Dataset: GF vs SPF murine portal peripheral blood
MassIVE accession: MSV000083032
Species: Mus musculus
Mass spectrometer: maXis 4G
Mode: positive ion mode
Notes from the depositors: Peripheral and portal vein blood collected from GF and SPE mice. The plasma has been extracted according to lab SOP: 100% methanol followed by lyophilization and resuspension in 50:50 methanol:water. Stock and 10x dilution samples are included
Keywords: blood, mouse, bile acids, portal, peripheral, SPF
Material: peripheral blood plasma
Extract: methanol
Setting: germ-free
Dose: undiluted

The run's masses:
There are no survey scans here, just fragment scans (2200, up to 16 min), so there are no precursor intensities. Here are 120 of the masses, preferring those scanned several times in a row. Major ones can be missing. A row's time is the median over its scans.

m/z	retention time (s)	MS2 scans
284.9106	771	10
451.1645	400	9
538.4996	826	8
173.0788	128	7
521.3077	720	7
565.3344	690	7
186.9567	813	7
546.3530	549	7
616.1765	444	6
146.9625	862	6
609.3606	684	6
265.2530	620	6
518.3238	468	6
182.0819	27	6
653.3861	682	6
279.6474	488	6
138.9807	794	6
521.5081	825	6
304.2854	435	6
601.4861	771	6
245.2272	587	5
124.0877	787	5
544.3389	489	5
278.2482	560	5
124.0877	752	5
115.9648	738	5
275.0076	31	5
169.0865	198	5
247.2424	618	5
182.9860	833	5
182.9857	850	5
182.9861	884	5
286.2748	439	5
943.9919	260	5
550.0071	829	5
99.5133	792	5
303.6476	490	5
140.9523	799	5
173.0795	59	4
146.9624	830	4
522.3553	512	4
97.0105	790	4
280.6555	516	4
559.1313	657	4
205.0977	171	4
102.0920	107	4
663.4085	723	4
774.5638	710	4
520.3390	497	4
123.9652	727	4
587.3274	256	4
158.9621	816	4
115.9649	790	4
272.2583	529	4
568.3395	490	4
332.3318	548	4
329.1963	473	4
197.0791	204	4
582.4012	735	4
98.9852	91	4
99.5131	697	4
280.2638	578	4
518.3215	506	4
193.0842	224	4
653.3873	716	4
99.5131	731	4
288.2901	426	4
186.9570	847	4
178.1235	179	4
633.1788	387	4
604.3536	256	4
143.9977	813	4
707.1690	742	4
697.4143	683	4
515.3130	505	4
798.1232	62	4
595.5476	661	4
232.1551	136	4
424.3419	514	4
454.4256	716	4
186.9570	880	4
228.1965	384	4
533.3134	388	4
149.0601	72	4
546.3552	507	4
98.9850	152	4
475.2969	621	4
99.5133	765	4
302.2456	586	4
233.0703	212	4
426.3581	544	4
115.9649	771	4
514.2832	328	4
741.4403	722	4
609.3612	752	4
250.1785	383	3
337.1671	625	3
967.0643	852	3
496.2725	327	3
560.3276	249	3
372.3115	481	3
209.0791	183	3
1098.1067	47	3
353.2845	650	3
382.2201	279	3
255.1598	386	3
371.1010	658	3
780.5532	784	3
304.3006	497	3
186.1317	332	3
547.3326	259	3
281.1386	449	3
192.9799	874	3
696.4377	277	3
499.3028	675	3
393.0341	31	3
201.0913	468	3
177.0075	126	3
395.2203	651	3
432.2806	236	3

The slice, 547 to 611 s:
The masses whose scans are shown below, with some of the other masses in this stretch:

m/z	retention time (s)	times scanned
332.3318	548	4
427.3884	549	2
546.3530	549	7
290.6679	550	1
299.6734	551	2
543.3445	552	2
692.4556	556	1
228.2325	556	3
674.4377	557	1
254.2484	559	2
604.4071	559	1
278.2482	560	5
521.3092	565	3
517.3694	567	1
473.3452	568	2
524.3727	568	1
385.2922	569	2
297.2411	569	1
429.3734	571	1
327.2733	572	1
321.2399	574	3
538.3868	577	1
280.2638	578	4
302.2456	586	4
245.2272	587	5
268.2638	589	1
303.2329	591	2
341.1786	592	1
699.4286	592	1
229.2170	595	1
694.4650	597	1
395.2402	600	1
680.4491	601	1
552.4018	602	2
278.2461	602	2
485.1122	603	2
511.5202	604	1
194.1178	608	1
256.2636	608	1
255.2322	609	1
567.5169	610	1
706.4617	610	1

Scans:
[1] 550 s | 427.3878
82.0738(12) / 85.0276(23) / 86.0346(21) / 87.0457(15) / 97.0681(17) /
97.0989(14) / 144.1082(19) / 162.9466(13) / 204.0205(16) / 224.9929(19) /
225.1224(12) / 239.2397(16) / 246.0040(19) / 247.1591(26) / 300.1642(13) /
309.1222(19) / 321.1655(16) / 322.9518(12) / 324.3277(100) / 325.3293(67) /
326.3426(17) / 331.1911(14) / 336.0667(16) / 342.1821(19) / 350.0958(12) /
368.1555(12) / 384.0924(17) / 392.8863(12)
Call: Tentative composition C25H51N2O3+. A better scan would help confirm this. Some main peaks are unassigned, so the spectrum may be mixed.

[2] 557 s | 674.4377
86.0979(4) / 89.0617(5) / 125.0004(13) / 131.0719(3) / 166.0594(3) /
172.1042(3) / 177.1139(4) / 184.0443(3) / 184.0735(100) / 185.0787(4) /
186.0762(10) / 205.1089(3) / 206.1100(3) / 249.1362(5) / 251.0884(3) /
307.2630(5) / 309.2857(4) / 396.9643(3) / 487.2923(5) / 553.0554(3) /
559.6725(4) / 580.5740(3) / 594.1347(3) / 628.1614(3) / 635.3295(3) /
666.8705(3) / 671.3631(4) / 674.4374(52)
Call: Ranked ion formulas (unconfirmed): C33H66NNaO9P+, score 0.33. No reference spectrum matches.

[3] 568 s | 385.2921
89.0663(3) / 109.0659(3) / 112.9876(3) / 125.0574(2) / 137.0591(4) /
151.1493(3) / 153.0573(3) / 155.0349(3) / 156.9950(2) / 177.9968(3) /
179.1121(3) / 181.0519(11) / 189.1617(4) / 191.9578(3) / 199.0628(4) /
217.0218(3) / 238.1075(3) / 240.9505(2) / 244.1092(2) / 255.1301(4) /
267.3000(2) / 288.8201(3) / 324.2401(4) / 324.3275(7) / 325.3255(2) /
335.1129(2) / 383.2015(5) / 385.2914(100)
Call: Low-mass fragments fit 151.1493 C11H19+, 109.0659 C7H9O+. No confident formula. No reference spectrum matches.

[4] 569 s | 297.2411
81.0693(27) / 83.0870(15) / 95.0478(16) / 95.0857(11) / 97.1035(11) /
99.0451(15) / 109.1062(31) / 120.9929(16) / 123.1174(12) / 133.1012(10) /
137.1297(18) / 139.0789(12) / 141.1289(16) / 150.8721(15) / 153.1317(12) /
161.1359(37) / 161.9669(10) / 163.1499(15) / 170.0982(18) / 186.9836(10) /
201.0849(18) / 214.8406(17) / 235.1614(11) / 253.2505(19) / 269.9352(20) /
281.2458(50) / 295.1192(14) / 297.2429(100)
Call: Low-mass fragments fit 123.1174 C9H15+, 95.0857 C7H11+. No confident formula. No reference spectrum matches.

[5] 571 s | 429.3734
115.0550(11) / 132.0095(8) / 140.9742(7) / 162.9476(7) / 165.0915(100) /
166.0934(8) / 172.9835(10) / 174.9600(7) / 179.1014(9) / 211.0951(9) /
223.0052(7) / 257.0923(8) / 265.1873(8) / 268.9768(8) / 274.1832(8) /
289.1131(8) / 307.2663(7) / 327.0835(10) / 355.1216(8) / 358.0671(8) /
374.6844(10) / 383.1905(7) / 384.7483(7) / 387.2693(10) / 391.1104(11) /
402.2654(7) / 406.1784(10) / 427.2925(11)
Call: Tentative composition C29H49O2+.
Fragment ions: m/z 115.0550 C9H7+ | m/z 165.0915 C10H13O2+ | m/z 307.2663 C20H35O2+

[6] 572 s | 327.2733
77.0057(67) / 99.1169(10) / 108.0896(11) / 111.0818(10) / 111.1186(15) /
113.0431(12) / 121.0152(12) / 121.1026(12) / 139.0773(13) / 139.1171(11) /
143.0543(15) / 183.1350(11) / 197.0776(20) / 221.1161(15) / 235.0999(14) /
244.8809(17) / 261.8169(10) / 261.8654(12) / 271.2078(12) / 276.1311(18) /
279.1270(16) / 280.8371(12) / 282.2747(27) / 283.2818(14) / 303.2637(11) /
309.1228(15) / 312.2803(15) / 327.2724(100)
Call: Low-mass fragments fit 121.1026 C9H13+, 111.0818 C7H11O+, 99.1169 C7H15+. No confident formula. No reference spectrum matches.

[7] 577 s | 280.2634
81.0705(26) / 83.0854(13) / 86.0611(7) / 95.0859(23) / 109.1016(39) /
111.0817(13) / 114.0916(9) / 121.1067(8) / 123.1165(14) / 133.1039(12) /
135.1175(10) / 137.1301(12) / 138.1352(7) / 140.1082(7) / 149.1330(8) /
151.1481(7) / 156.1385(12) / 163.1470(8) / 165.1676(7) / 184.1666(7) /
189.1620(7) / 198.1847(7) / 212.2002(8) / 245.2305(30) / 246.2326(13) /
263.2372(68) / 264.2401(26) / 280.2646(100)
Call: Tentatively the lipid FA 18:2 amide (C18H33NO, [M+H]+).
Fragment ions: m/z 81.0705 C6H9+ | m/z 83.0854 C6H11+ | m/z 86.0611 C4H8NO+ | m/z 95.0859 C7H11+ | m/z 109.1016 C8H13+ | m/z 111.0817 C7H11O+ | m/z 114.0916 C6H12NO+ | m/z 123.1165 C9H15+ | m/z 135.1175 C10H15+ | m/z 140.1082 C8H14NO+ | m/z 149.1330 C11H17+ | m/z 151.1481 C11H19+ | m/z 156.1385 C9H18NO+ | m/z 263.2372 C18H31O+ (loss of NH3) | m/z 280.2646 precursor

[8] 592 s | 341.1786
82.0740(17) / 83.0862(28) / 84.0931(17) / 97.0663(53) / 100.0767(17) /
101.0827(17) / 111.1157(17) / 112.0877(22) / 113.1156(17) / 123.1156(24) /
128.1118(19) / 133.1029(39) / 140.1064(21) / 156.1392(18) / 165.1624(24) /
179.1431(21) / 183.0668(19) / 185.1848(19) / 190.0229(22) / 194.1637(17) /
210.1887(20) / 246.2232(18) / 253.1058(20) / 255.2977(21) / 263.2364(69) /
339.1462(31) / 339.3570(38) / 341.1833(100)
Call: Low-mass fragments fit 100.0767 C5H10NO+, 83.0862 C6H11+. No confident formula. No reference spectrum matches.

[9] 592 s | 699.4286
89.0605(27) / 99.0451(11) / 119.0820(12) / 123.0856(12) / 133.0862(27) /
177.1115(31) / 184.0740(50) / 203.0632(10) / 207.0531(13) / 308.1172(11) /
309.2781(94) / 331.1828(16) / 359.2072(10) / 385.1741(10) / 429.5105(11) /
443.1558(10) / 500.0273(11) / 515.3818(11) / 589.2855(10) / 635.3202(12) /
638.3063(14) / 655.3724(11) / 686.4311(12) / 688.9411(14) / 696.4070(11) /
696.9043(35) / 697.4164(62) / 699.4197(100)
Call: Low-mass fragments fit 119.0820 C4H11N2O2+, 99.0451 C5H7O2+, 89.0605 C4H9O2+. No confident formula. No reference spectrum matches.

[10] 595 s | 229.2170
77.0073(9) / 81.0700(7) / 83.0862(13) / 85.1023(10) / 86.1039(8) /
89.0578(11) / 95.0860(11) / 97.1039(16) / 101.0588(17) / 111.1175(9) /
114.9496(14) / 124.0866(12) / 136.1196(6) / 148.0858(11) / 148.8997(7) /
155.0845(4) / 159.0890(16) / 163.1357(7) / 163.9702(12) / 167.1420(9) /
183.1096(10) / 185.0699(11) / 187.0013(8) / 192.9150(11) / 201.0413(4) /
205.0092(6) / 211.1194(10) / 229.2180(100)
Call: The ion is C14H29O2+. A better scan would help confirm this.

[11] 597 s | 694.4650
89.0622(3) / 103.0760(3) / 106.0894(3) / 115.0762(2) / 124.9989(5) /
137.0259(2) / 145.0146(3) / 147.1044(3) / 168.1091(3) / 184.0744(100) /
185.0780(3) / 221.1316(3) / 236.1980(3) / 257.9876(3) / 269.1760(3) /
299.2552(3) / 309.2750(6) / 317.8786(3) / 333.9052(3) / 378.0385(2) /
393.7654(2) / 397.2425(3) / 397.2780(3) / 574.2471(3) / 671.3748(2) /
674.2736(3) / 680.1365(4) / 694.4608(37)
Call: Tentative composition C35H69NO10P+.
Possible structures for C35H69NO10P [M]+ (probability): 21% CCCCCCCCCCCC(=O)OC1C(COP(=O)(O)OCC[N+](C)(C)C)OC(OC)C1OC(=O)CCCCCCCCCCC | 79% other
Fragment ions: m/z 184.0744 C5H15NO4P+ | m/z 694.4608 precursor

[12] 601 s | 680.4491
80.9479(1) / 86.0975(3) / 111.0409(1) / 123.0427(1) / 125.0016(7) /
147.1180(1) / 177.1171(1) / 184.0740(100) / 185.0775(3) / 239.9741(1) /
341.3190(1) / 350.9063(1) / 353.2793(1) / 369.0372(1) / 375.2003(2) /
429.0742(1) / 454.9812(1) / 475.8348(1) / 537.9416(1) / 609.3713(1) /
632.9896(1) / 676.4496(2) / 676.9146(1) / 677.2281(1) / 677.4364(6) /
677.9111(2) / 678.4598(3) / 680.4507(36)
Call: C34H67NO10P+; most likely C34H66NO10P as [M+H]+. No structure assigned. Class: Glycerophospholipids. A better scan would help confirm this.
Fragment ions: m/z 184.0740 C5H15NO4P+ | m/z 680.4507 precursor

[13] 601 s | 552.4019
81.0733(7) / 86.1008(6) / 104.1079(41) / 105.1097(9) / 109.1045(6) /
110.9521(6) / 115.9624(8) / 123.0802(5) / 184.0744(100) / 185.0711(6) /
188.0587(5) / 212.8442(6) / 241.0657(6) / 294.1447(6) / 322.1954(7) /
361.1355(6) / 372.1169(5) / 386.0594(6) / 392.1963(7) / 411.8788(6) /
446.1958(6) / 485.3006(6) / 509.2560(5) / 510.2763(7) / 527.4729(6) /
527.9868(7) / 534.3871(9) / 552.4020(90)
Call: Level 3: LPC 20:0 | C28H58NO7P | [M+H]+.
Fragment ions: m/z 104.1079 C5H14NO+ | m/z 123.0802 C8H11O+ | m/z 184.0744 C5H15NO4P+ | m/z 552.4020 precursor

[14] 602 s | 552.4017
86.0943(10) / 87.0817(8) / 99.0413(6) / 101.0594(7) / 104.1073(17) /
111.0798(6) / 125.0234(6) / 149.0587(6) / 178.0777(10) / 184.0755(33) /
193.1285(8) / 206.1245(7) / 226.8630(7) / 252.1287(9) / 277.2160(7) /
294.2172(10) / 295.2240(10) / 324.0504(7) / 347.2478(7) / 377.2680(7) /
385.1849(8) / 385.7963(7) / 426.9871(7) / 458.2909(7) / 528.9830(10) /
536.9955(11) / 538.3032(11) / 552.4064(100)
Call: Lipid: LPC 20:0 (C28H58NO7P, [M+H]+). The spectrum gives chain length, not branching or attachment site.
Fragment ions: m/z 87.0817 C5H11O+ | m/z 101.0594 C5H9O2+ | m/z 104.1073 C5H14NO+ | m/z 125.0234 C6H5O3+ | m/z 178.0777 C14H10+• | m/z 277.2160 C18H29O2+ | m/z 552.4064 precursor

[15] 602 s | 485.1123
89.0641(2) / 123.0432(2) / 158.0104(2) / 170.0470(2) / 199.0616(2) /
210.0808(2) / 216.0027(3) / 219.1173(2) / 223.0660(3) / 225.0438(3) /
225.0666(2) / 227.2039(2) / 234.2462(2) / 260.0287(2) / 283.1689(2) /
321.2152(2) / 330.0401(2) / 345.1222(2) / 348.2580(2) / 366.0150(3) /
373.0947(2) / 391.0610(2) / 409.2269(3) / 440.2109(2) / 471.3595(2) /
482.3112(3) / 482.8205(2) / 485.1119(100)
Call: Tentative composition C23H21F3N2NaO3S+. This ion alone may not settle the call.
Fragment ions: m/z 199.0616 C7H13F2O2S+ | m/z 366.0150 C18H9F2NaO3S+• | m/z 485.1119 precursor

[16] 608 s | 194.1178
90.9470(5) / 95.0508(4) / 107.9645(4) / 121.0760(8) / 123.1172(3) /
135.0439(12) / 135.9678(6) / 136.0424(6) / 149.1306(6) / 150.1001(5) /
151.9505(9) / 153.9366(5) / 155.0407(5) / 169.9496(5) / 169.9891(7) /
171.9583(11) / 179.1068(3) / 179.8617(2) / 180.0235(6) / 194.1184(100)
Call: Tentative composition C11H16NO2+.

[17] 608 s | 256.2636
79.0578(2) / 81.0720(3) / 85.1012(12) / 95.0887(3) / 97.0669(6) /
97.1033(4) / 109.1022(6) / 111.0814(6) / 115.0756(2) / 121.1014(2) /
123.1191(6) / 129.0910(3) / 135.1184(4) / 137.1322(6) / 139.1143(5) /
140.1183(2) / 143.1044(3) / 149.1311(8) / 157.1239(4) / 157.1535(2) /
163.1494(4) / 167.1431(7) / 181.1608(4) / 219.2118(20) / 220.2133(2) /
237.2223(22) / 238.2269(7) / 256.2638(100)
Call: Tentative composition C16H34NO+. A better scan would help confirm this.

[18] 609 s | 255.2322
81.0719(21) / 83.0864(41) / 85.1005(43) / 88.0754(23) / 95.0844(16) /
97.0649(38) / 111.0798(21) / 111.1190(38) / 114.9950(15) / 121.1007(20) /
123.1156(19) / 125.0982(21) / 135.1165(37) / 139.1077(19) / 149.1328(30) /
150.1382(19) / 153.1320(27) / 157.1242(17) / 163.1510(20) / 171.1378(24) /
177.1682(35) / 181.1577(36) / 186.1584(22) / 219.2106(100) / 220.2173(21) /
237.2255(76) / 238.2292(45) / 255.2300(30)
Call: The ion is C16H31O2+.

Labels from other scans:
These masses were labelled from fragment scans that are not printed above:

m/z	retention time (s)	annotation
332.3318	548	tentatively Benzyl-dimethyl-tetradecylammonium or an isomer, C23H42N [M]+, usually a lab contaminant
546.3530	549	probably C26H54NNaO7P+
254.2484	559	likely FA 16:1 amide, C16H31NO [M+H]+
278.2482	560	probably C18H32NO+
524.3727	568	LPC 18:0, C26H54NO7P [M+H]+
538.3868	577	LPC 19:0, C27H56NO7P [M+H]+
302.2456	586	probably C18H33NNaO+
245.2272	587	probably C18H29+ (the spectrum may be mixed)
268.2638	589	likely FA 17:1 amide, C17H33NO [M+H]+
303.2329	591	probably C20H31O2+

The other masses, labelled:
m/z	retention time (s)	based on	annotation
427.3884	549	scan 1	tentatively C25H51N2O3+ (the spectrum may be mixed)
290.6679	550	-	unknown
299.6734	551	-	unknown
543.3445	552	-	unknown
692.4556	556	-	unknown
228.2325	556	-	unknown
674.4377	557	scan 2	unknown
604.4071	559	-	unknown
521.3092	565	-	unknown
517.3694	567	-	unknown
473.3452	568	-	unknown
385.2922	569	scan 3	unknown
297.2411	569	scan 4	unknown
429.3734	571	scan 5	tentatively C29H49O2+
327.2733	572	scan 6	unknown
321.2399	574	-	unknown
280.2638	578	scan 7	tentatively FA 18:2 amide, C18H33NO [M+H]+
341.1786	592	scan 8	unknown
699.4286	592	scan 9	unknown
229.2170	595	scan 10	probably C14H29O2+
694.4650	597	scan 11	tentatively C35H69NO10P+
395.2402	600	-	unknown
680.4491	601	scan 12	probably C34H66NO10P [M+H]+
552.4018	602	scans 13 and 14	LPC 20:0, C28H58NO7P [M+H]+
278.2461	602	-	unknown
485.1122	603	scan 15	tentatively C23H21F3N2NaO3S+
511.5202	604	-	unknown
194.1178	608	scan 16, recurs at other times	tentatively C11H16NO2+ (perhaps background, or a peak's tail)
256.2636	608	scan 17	tentatively C16H34NO+
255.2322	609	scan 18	probably C16H31O2+
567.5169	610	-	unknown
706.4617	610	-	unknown